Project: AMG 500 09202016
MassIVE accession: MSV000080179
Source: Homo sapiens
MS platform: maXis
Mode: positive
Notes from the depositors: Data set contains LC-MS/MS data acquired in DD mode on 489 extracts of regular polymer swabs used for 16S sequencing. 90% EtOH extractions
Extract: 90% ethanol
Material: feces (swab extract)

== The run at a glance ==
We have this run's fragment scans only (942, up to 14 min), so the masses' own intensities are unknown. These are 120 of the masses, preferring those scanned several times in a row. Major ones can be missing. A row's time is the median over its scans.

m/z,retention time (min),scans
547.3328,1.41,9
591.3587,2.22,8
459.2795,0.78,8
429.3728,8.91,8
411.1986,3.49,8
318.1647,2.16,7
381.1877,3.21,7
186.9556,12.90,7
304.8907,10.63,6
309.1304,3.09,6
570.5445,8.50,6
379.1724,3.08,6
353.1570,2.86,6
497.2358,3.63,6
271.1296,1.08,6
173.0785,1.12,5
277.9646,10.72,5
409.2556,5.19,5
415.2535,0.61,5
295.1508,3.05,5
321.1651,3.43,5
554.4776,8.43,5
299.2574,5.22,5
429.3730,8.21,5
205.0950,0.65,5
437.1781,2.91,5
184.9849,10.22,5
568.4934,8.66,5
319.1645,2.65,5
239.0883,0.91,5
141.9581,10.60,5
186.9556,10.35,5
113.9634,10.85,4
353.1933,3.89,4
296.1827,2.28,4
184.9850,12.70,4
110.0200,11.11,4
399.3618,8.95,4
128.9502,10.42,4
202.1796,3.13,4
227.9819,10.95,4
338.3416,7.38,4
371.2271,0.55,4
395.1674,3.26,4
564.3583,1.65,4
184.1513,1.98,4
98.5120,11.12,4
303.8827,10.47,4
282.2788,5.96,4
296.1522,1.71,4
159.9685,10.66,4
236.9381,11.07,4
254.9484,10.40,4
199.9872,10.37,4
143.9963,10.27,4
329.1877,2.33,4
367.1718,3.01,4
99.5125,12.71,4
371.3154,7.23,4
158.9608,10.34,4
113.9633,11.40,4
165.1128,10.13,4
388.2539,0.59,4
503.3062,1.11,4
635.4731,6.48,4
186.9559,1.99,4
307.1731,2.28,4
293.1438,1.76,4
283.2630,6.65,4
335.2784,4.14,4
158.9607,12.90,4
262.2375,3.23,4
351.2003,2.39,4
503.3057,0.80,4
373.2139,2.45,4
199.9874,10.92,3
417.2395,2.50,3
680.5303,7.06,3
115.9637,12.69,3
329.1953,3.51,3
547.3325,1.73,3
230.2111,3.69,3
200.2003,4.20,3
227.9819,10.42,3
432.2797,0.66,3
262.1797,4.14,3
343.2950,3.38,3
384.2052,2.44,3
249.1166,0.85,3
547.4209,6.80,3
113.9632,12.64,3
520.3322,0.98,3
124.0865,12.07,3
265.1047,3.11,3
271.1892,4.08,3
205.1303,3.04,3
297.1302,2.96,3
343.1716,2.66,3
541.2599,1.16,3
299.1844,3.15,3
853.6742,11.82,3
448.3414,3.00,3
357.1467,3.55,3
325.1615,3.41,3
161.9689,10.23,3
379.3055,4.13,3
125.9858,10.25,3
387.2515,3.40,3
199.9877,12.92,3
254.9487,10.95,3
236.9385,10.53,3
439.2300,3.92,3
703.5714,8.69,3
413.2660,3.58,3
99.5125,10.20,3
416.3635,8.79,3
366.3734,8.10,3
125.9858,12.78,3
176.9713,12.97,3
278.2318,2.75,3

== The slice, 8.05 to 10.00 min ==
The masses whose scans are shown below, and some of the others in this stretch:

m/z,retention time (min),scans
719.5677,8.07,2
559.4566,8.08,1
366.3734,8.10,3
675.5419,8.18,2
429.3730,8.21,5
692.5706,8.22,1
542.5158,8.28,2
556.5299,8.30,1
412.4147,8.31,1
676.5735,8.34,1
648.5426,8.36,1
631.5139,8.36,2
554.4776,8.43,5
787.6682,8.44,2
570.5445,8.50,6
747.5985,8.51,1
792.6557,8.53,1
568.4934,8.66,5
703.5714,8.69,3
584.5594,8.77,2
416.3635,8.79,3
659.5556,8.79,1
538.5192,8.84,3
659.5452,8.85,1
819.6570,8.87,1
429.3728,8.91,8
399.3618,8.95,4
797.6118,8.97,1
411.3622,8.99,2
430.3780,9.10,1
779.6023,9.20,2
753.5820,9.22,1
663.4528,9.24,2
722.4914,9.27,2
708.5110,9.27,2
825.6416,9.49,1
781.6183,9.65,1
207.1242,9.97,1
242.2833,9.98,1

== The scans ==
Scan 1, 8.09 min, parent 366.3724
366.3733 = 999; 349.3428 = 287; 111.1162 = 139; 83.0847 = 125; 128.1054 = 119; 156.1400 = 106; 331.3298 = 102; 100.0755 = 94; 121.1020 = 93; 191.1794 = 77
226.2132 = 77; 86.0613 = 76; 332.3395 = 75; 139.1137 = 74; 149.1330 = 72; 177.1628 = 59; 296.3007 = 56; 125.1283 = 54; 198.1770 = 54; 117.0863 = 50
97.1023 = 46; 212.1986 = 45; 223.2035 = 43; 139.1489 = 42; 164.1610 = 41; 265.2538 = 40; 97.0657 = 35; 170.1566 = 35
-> Tentative composition C24H48NO+. This scan alone may not settle the call.

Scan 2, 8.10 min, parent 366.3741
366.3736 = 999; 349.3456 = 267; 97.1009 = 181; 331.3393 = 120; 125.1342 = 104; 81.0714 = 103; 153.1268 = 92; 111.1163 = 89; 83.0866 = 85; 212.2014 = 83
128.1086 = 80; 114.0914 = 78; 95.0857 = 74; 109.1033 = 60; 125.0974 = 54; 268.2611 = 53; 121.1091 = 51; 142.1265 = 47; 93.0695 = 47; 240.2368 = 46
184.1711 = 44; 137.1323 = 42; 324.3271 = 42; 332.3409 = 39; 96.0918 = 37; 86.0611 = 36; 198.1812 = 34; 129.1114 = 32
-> Probably FA 24:1 amide, C24H47NO, as [M+H]+.

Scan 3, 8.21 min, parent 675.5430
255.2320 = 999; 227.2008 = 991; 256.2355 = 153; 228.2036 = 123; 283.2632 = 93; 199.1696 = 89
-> Tentative composition C38H75O9+. This ion alone may not settle the call. Confidence 0.68.
Peak formulas, by exact mass: 199.1696 C12H23O2+; 227.2008 C14H27O2+; 255.2320 C16H31O2+; 283.2632 C18H35O2+

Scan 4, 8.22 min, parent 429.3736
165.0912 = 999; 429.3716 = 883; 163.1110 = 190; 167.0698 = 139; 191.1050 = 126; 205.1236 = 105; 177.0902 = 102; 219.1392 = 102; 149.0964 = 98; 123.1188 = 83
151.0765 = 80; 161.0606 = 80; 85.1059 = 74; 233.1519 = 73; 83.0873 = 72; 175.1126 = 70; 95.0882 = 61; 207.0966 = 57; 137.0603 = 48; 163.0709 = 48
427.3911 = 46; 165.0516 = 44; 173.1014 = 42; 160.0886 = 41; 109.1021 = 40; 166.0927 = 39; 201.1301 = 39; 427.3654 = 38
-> The ion is C29H49O2+. This scan alone may not settle the call. Confidence 0.95.
Peak formulas, by exact mass: 137.0603 C8H9O2+; 149.0964 C10H13O+; 163.1110 C11H15O+; 165.0912 C10H13O2+; 177.0902 C11H13O2+; 191.1050 C12H15O2+; 233.1519 C15H21O2+; 429.3716 C29H49O2+ (precursor)

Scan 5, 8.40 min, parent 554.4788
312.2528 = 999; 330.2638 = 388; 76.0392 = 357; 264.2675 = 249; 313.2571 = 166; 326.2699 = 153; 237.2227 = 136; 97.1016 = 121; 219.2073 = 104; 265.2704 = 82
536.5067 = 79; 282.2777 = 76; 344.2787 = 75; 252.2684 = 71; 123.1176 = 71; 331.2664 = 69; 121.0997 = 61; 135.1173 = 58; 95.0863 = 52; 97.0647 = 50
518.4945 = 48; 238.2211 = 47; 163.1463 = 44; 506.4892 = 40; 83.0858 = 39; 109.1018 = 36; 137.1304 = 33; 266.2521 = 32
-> [M+H]+ of C33H63NO5; a weak lead is CC(C)CCCCCCCCCCCC(=O)OC(CCCCCCCCCCC(C)C)CC(=O)NCC(=O)O or something close to it. Confidence 0.52. Likely class: Carboxylic acids and derivatives.
Peak formulas, by exact mass: 76.0392 C2H6NO2+; 95.0863 C7H11+; 97.0647 C6H9O+; 97.1016 C7H13+; 123.1176 C9H15+; 135.1173 C10H15+; 252.2684 C17H34N+; 264.2675 C18H34N+; 282.2777 C18H36NO+; 312.2528 C18H34NO3+; 326.2699 C19H36NO3+; 330.2638 C18H36NO4+; 344.2787 C19H38NO4+
Possible structures for C33H63NO5 [M+H]+ (probability): CC(C)CCCCCCCCCCCC(=O)OC(CCCCCCCCCCC(C)C)CC(=O)NCC(=O)O 0.15; Topostin B-553, CCCCCCCCCCCCCC(CC(=O)NCC(=O)O)OC(=O)CCCCCCCCCCCC(C)C 0.10; other 0.75

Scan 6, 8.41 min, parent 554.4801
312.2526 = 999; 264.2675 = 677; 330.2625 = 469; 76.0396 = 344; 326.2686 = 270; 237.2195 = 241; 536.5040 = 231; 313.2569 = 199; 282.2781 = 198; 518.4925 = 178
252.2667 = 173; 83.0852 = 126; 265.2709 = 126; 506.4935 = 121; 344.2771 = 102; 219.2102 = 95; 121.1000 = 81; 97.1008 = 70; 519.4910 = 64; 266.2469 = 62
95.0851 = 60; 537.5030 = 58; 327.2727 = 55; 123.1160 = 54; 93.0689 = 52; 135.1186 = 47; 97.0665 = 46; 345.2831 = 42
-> [M+H]+ of C33H63NO5; a weak lead is CC(C)CCCCCCCCCCCC(=O)OC(CCCCCCCCCCC(C)C)CC(=O)NCC(=O)O or something close to it. Confidence 0.52. Likely class: Carboxylic acids and derivatives.
Peak formulas, by exact mass: 76.0396 C2H6NO2+; 83.0852 C6H11+; 93.0689 C7H9+; 95.0851 C7H11+; 97.1008 C7H13+; 121.1000 C9H13+; 123.1160 C9H15+; 219.2102 C16H27+; 237.2195 C16H29O+; 252.2667 C17H34N+; 264.2675 C18H34N+; 266.2469 C17H32NO+; 282.2781 C18H36NO+; 312.2526 C18H34NO3+; 326.2686 C19H36NO3+; 330.2625 C18H36NO4+; 344.2771 C19H38NO4+
Possible structures for C33H63NO5 [M+H]+ (probability): CC(C)CCCCCCCCCCCC(=O)OC(CCCCCCCCCCC(C)C)CC(=O)NCC(=O)O 0.15; Topostin B-553, CCCCCCCCCCCCCC(CC(=O)NCC(=O)O)OC(=O)CCCCCCCCCCCC(C)C 0.10; other 0.75

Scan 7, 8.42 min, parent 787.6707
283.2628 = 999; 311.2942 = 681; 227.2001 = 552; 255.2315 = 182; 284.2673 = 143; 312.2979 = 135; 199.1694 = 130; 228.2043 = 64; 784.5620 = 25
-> [M+H]+ of C46H90O9; a weak lead is CCCCCCCCCCCCCCCCCC(=O)OCCOCCOCCOCCOCCOCCOC(=O)CCCCCCCCCCCCCCC or something close to it. This scan alone may not settle the call. Confidence 0.57.
Peak formulas, by exact mass: 199.1694 C12H23O2+; 227.2001 C14H27O2+; 255.2315 C16H31O2+; 283.2628 C18H35O2+; 311.2942 C20H39O2+

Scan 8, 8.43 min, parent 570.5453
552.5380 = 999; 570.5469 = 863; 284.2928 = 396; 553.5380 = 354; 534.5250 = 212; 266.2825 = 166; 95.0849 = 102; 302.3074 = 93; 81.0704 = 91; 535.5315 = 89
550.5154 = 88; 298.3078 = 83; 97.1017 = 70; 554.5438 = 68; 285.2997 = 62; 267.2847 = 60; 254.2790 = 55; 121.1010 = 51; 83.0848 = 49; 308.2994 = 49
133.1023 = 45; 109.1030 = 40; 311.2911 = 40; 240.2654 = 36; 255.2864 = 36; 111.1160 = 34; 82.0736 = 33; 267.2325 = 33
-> The ion is C35H72NO4+. Confidence 1.00. Likely class: Sphingolipids.
Peak formulas, by exact mass: 81.0704 C6H9+; 83.0848 C6H11+; 95.0849 C7H11+; 97.1017 C7H13+; 121.1010 C9H13+; 266.2825 C18H36N+; 284.2928 C18H38NO+; 534.5250 C35H68NO2+ (loss of 2 H2O)

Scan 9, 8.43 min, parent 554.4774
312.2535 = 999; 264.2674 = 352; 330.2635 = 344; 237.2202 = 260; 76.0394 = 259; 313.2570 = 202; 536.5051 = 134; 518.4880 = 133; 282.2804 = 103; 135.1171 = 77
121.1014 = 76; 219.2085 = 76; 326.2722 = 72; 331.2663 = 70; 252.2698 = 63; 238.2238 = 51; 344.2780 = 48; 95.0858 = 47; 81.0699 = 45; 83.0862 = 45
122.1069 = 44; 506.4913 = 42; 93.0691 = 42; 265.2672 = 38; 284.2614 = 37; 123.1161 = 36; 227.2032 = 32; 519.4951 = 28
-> [M+H]+ of C33H63NO5; a weak lead is CC(C)CCCCCCCCCCCC(=O)OC(CCCCCCCCCCC(C)C)CC(=O)NCC(=O)O or something close to it. Confidence 0.52.
Peak formulas, by exact mass: 76.0394 C2H6NO2+; 81.0699 C6H9+; 83.0862 C6H11+; 93.0691 C7H9+; 95.0858 C7H11+; 121.1014 C9H13+; 135.1171 C10H15+; 237.2202 C16H29O+; 264.2674 C18H34N+; 282.2804 C18H36NO+; 312.2535 C18H34NO3+; 330.2635 C18H36NO4+; 344.2780 C19H38NO4+
Possible structures for C33H63NO5 [M+H]+ (probability): CC(C)CCCCCCCCCCCC(=O)OC(CCCCCCCCCCC(C)C)CC(=O)NCC(=O)O 0.15; Topostin B-553, CCCCCCCCCCCCCC(CC(=O)NCC(=O)O)OC(=O)CCCCCCCCCCCC(C)C 0.10; other 0.75

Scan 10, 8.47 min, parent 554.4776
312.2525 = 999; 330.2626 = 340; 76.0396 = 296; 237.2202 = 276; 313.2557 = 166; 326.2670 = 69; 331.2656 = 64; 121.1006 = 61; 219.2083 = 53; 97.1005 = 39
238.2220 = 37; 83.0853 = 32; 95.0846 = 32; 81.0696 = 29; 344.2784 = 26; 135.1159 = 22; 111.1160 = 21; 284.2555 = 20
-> C33H64NO5+; most likely C33H63NO5 as [M+H]+. No structure assigned. Confidence 0.99. Likely class: Carboxylic acids and derivatives.
Peak formulas, by exact mass: 76.0396 C2H6NO2+; 121.1006 C9H13+; 237.2202 C16H29O+; 312.2525 C18H34NO3+; 326.2670 C19H36NO3+; 330.2626 C18H36NO4+
Possible structures for C33H63NO5 [M+H]+ (probability): Topostin B-553, CCCCCCCCCCCCCC(CC(=O)NCC(=O)O)OC(=O)CCCCCCCCCCCC(C)C 0.17; CC(C)CCCCCCCCCCCC(=O)OC(CCCCCCCCCCC(C)C)CC(=O)NCC(=O)O 0.14; other 0.69

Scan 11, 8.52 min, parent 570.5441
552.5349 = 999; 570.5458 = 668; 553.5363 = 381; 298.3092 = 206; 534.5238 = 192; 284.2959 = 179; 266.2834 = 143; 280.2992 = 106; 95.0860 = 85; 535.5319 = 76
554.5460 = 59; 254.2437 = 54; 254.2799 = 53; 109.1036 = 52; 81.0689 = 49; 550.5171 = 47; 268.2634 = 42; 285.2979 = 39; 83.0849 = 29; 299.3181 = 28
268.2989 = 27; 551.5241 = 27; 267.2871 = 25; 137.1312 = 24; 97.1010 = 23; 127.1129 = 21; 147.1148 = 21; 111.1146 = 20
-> A weak lead: Cer 35:0;O3, C35H71NO4, [M+H]+. Confidence 0.51.
Peak formulas, by exact mass: 81.0689 C6H9+; 95.0860 C7H11+; 266.2834 C18H36N+; 268.2634 C17H34NO+; 280.2992 C19H38N+; 284.2959 C18H38NO+; 298.3092 C19H40NO+; 534.5238 C35H68NO2+ (loss of 2 H2O); 552.5349 C35H70NO3+ (loss of H2O); 570.5458 C35H72NO4+ (precursor)

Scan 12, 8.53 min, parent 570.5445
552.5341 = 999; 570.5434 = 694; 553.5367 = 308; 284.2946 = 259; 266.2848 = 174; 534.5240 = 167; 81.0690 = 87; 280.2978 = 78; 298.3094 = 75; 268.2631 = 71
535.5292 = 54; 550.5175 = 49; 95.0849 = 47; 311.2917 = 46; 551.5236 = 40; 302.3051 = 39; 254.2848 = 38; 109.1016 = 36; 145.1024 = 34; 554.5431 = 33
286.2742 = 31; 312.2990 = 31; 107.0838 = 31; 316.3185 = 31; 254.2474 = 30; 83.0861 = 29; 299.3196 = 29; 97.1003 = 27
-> A weak lead: Cer 35:0;O3, C35H71NO4, [M+H]+. Confidence 0.51.
Peak formulas, by exact mass: 81.0690 C6H9+; 95.0849 C7H11+; 266.2848 C18H36N+; 268.2631 C17H34NO+; 280.2978 C19H38N+; 284.2946 C18H38NO+; 298.3094 C19H40NO+; 311.2917 C20H39O2+; 534.5240 C35H68NO2+ (loss of 2 H2O); 552.5341 C35H70NO3+ (loss of H2O); 570.5434 C35H72NO4+ (precursor)

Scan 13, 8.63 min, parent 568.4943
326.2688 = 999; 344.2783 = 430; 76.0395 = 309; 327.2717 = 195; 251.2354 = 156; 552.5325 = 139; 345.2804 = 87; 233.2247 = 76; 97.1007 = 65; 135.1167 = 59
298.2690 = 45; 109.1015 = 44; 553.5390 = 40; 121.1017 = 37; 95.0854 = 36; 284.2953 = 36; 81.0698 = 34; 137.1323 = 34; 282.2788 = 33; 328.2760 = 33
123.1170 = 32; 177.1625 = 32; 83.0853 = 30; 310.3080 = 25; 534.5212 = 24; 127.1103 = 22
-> [M+H]+ of C34H65NO5; a weak lead is CC(C)CCCCCCCCCCCC(=O)OC(CCCCCCCCCCCC(C)C)CC(=O)NCC(=O)O or something close to it. Confidence 0.56. Likely class: Carboxylic acids and derivatives.
Peak formulas, by exact mass: 76.0395 C2H6NO2+; 97.1007 C7H13+; 109.1015 C8H13+; 135.1167 C10H15+; 233.2247 C17H29+; 251.2354 C17H31O+; 326.2688 C19H36NO3+; 344.2783 C19H38NO4+

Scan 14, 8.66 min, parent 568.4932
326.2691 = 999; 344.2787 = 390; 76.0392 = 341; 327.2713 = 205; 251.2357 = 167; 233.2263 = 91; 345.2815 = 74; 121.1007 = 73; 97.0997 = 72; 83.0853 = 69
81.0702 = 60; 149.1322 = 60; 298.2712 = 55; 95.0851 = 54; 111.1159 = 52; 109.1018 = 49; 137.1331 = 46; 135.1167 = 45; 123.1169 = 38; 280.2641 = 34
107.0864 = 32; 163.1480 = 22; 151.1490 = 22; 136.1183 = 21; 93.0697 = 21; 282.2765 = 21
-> [M+H]+ of C34H65NO5; a weak lead is CC(C)CCCCCCCCCCCC(=O)OC(CCCCCCCCCCCC(C)C)CC(=O)NCC(=O)O or something close to it. Confidence 0.56. Likely class: Carboxylic acids and derivatives.
Peak formulas, by exact mass: 76.0392 C2H6NO2+; 81.0702 C6H9+; 83.0853 C6H11+; 95.0851 C7H11+; 109.1018 C8H13+; 111.1159 C8H15+; 121.1007 C9H13+; 135.1167 C10H15+; 137.1331 C10H17+; 149.1322 C11H17+; 233.2263 C17H29+; 251.2357 C17H31O+; 326.2691 C19H36NO3+; 344.2787 C19H38NO4+

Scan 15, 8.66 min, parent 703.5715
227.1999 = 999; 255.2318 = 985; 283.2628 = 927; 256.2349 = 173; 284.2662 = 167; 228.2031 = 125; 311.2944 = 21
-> [M+H]+ of C40H78O9; probably CCCCCCCCCCCCCCCC(=O)OCCOCCOCCOCCOCCOCCOC(=O)CCCCCCCCCCC or a near isomer. Confidence 0.72.
Peak formulas, by exact mass: 227.1999 C14H27O2+; 255.2318 C16H31O2+; 283.2628 C18H35O2+

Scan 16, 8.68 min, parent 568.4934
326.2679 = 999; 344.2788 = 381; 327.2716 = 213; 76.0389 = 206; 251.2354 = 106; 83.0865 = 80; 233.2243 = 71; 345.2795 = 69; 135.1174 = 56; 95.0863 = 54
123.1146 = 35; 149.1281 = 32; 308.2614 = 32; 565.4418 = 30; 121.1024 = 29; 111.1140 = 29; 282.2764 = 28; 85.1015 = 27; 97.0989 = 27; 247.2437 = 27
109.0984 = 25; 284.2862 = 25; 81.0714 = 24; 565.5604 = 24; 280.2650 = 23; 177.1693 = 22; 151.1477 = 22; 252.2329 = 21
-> [M+H]+ of C34H65NO5; a weak lead is CC(C)CCCCCCCCCCCC(=O)OC(CCCCCCCCCCCC(C)C)CC(=O)NCC(=O)O or something close to it. Confidence 0.56. Likely class: Carboxylic acids and derivatives.
Peak formulas, by exact mass: 76.0389 C2H6NO2+; 95.0863 C7H11+; 135.1174 C10H15+; 233.2243 C17H29+; 251.2354 C17H31O+; 326.2679 C19H36NO3+; 344.2788 C19H38NO4+

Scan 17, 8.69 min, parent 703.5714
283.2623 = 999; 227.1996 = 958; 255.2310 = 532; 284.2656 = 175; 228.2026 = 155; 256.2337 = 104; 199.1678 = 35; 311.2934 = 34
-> [M+H]+ of C40H78O9; probably CCCCCCCCCCCCCCCC(=O)OCCOCCOCCOCCOCCOCCOC(=O)CCCCCCCCCCC or a near isomer. Confidence 0.72.
Peak formulas, by exact mass: 227.1996 C14H27O2+; 255.2310 C16H31O2+; 283.2623 C18H35O2+

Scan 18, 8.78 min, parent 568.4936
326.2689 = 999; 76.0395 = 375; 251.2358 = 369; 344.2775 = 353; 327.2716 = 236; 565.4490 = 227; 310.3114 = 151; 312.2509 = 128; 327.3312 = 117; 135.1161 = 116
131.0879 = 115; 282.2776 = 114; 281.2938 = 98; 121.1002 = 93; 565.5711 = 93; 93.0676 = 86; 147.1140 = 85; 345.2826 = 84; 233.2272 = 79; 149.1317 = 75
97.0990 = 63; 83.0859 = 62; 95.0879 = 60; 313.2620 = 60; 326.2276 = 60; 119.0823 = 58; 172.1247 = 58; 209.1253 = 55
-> [M+H]+ of C34H65NO5; a weak lead is CC(C)CCCCCCCCCCCC(=O)OC(CCCCCCCCCCCC(C)C)CC(=O)NCC(=O)O or something close to it. Confidence 0.54. Likely class: Carboxylic acids and derivatives.
Peak formulas, by exact mass: 76.0395 C2H6NO2+; 83.0859 C6H11+; 121.1002 C9H13+; 135.1161 C10H15+; 149.1317 C11H17+; 233.2272 C17H29+; 251.2358 C17H31O+; 282.2776 C18H36NO+; 310.3114 C20H40NO+; 312.2509 C18H34NO3+; 326.2689 C19H36NO3+; 344.2775 C19H38NO4+

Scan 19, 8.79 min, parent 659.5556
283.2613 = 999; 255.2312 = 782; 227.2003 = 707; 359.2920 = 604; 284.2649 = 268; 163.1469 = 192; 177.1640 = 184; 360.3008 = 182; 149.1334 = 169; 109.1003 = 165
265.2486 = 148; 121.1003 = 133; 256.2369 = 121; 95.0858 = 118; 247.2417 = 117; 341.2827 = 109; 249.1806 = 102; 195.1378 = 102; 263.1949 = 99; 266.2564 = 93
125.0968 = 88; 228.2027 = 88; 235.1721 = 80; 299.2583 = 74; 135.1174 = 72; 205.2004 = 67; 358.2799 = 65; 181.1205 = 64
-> Tentative composition C42H75O5+. This scan alone may not settle the call. Confidence 0.84.
Peak formulas, by exact mass: 95.0858 C7H11+; 109.1003 C8H13+; 121.1003 C9H13+; 125.0968 C8H13O+; 135.1174 C10H15+; 163.1469 C12H19+; 177.1640 C13H21+; 195.1378 C12H19O2+; 227.2003 C14H27O2+; 247.2417 C18H31+; 255.2312 C16H31O2+; 283.2613 C18H35O2+; 299.2583 C18H35O3+; 341.2827 C24H37O+; 359.2920 C24H39O2+; 360.3008 C24H40O2+•

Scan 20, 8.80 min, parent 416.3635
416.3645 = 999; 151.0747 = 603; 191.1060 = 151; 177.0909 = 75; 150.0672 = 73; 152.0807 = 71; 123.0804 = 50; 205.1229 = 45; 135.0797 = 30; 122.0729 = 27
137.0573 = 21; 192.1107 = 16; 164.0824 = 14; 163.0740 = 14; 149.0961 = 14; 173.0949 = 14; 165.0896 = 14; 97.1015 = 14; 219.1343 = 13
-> Tentative formulas, best first: C26H46N3O+, score 0.21. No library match.

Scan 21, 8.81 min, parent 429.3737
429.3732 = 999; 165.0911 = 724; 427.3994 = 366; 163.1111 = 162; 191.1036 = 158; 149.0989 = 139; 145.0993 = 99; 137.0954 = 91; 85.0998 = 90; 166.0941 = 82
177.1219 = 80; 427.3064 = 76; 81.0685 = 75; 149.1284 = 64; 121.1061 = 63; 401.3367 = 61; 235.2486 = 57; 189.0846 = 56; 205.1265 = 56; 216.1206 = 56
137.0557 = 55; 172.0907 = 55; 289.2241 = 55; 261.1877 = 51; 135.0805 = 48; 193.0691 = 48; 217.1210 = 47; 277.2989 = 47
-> The ion is C29H49O2+.

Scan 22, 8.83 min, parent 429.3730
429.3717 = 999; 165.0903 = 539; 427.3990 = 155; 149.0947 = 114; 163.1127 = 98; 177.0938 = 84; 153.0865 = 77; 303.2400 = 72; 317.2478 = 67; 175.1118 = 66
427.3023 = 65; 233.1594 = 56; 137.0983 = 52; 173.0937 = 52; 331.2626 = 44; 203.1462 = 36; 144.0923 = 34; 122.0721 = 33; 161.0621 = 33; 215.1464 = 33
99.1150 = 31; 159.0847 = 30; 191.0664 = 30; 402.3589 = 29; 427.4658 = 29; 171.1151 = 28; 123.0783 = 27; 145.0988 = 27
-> The ion is C29H49O2+.

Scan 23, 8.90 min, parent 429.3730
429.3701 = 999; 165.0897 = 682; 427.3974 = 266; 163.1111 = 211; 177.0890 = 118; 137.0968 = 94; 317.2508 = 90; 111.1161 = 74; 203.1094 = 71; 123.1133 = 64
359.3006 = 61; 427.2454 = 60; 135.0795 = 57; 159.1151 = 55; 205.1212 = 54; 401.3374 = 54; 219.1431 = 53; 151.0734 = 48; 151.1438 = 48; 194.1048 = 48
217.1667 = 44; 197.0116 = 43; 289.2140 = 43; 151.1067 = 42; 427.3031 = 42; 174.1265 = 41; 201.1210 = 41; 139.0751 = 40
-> Tentative composition C29H49O2+. Confidence 0.89.
Peak formulas, by exact mass: 111.1161 C8H15+; 135.0795 C9H11O+; 137.0968 C9H13O+; 139.0751 C8H11O2+; 163.1111 C11H15O+; 165.0897 C10H13O2+; 205.1212 C13H17O2+; 289.2140 C19H29O2+; 429.3701 C29H49O2+ (precursor)

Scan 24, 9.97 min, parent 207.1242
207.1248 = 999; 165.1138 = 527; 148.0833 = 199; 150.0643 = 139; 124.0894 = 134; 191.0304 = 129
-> Tentative composition C10H15N4O+. This scan alone may not settle the call.

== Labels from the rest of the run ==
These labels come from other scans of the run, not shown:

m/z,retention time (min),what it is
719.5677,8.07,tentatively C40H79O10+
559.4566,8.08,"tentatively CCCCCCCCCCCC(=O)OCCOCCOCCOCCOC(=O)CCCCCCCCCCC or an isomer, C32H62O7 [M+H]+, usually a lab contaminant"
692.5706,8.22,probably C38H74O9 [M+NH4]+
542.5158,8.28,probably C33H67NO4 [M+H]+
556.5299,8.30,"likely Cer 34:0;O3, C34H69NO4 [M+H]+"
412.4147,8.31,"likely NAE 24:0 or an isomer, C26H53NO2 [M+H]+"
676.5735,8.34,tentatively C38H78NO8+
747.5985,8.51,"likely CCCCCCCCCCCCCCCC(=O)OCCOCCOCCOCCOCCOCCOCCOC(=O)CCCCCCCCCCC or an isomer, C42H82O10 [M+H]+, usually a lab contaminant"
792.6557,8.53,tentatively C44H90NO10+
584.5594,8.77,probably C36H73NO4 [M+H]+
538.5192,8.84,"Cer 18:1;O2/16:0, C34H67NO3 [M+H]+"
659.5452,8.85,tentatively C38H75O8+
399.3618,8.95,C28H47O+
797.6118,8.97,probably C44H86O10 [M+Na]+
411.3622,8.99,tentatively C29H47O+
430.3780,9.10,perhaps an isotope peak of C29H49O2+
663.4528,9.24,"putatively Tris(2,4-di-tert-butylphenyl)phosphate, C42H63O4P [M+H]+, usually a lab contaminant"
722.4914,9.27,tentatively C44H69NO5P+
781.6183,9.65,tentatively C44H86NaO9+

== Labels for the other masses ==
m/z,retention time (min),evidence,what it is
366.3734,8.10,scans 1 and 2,"likely FA 24:1 amide, C24H47NO [M+H]+, usually a lab contaminant"
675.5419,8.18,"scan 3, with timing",probably [M+H]+ of the molecule that gives 692.5706 (C38H74O9)
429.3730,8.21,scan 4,probably C29H49O2+
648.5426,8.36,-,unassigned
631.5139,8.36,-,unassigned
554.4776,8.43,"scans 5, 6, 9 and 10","tentatively CC(C)CCCCCCCCCCCC(=O)OC(CCCCCCCCCCC(C)C)CC(=O)NCC(=O)O or an isomer, C33H63NO5 [M+H]+"
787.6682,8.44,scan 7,"tentatively CCCCCCCCCCCCCCCCCC(=O)OCCOCCOCCOCCOCCOCCOC(=O)CCCCCCCCCCCCCCC or an isomer, C46H90O9 [M+H]+, usually a lab contaminant"
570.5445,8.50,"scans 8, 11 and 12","tentatively Cer 35:0;O3, C35H71NO4 [M+H]+"
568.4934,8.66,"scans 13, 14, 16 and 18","tentatively CC(C)CCCCCCCCCCCC(=O)OC(CCCCCCCCCCCC(C)C)CC(=O)NCC(=O)O or an isomer, C34H65NO5 [M+H]+"
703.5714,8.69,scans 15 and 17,"likely CCCCCCCCCCCCCCCC(=O)OCCOCCOCCOCCOCCOCCOC(=O)CCCCCCCCCCC or an isomer, C40H78O9 [M+H]+, usually a lab contaminant"
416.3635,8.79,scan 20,unassigned
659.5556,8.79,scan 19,tentatively C42H75O5+
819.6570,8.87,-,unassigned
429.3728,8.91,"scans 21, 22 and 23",probably C29H49O2+
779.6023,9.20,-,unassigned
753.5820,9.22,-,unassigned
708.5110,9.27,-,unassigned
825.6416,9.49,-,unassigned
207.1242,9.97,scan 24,tentatively C10H15N4O+
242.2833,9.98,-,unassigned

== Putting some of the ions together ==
- At 8.22 min, 2 masses probably come from one molecule, C38H74O9: 692.5706 [M+NH4]+ and 675.5419 [M+H]+.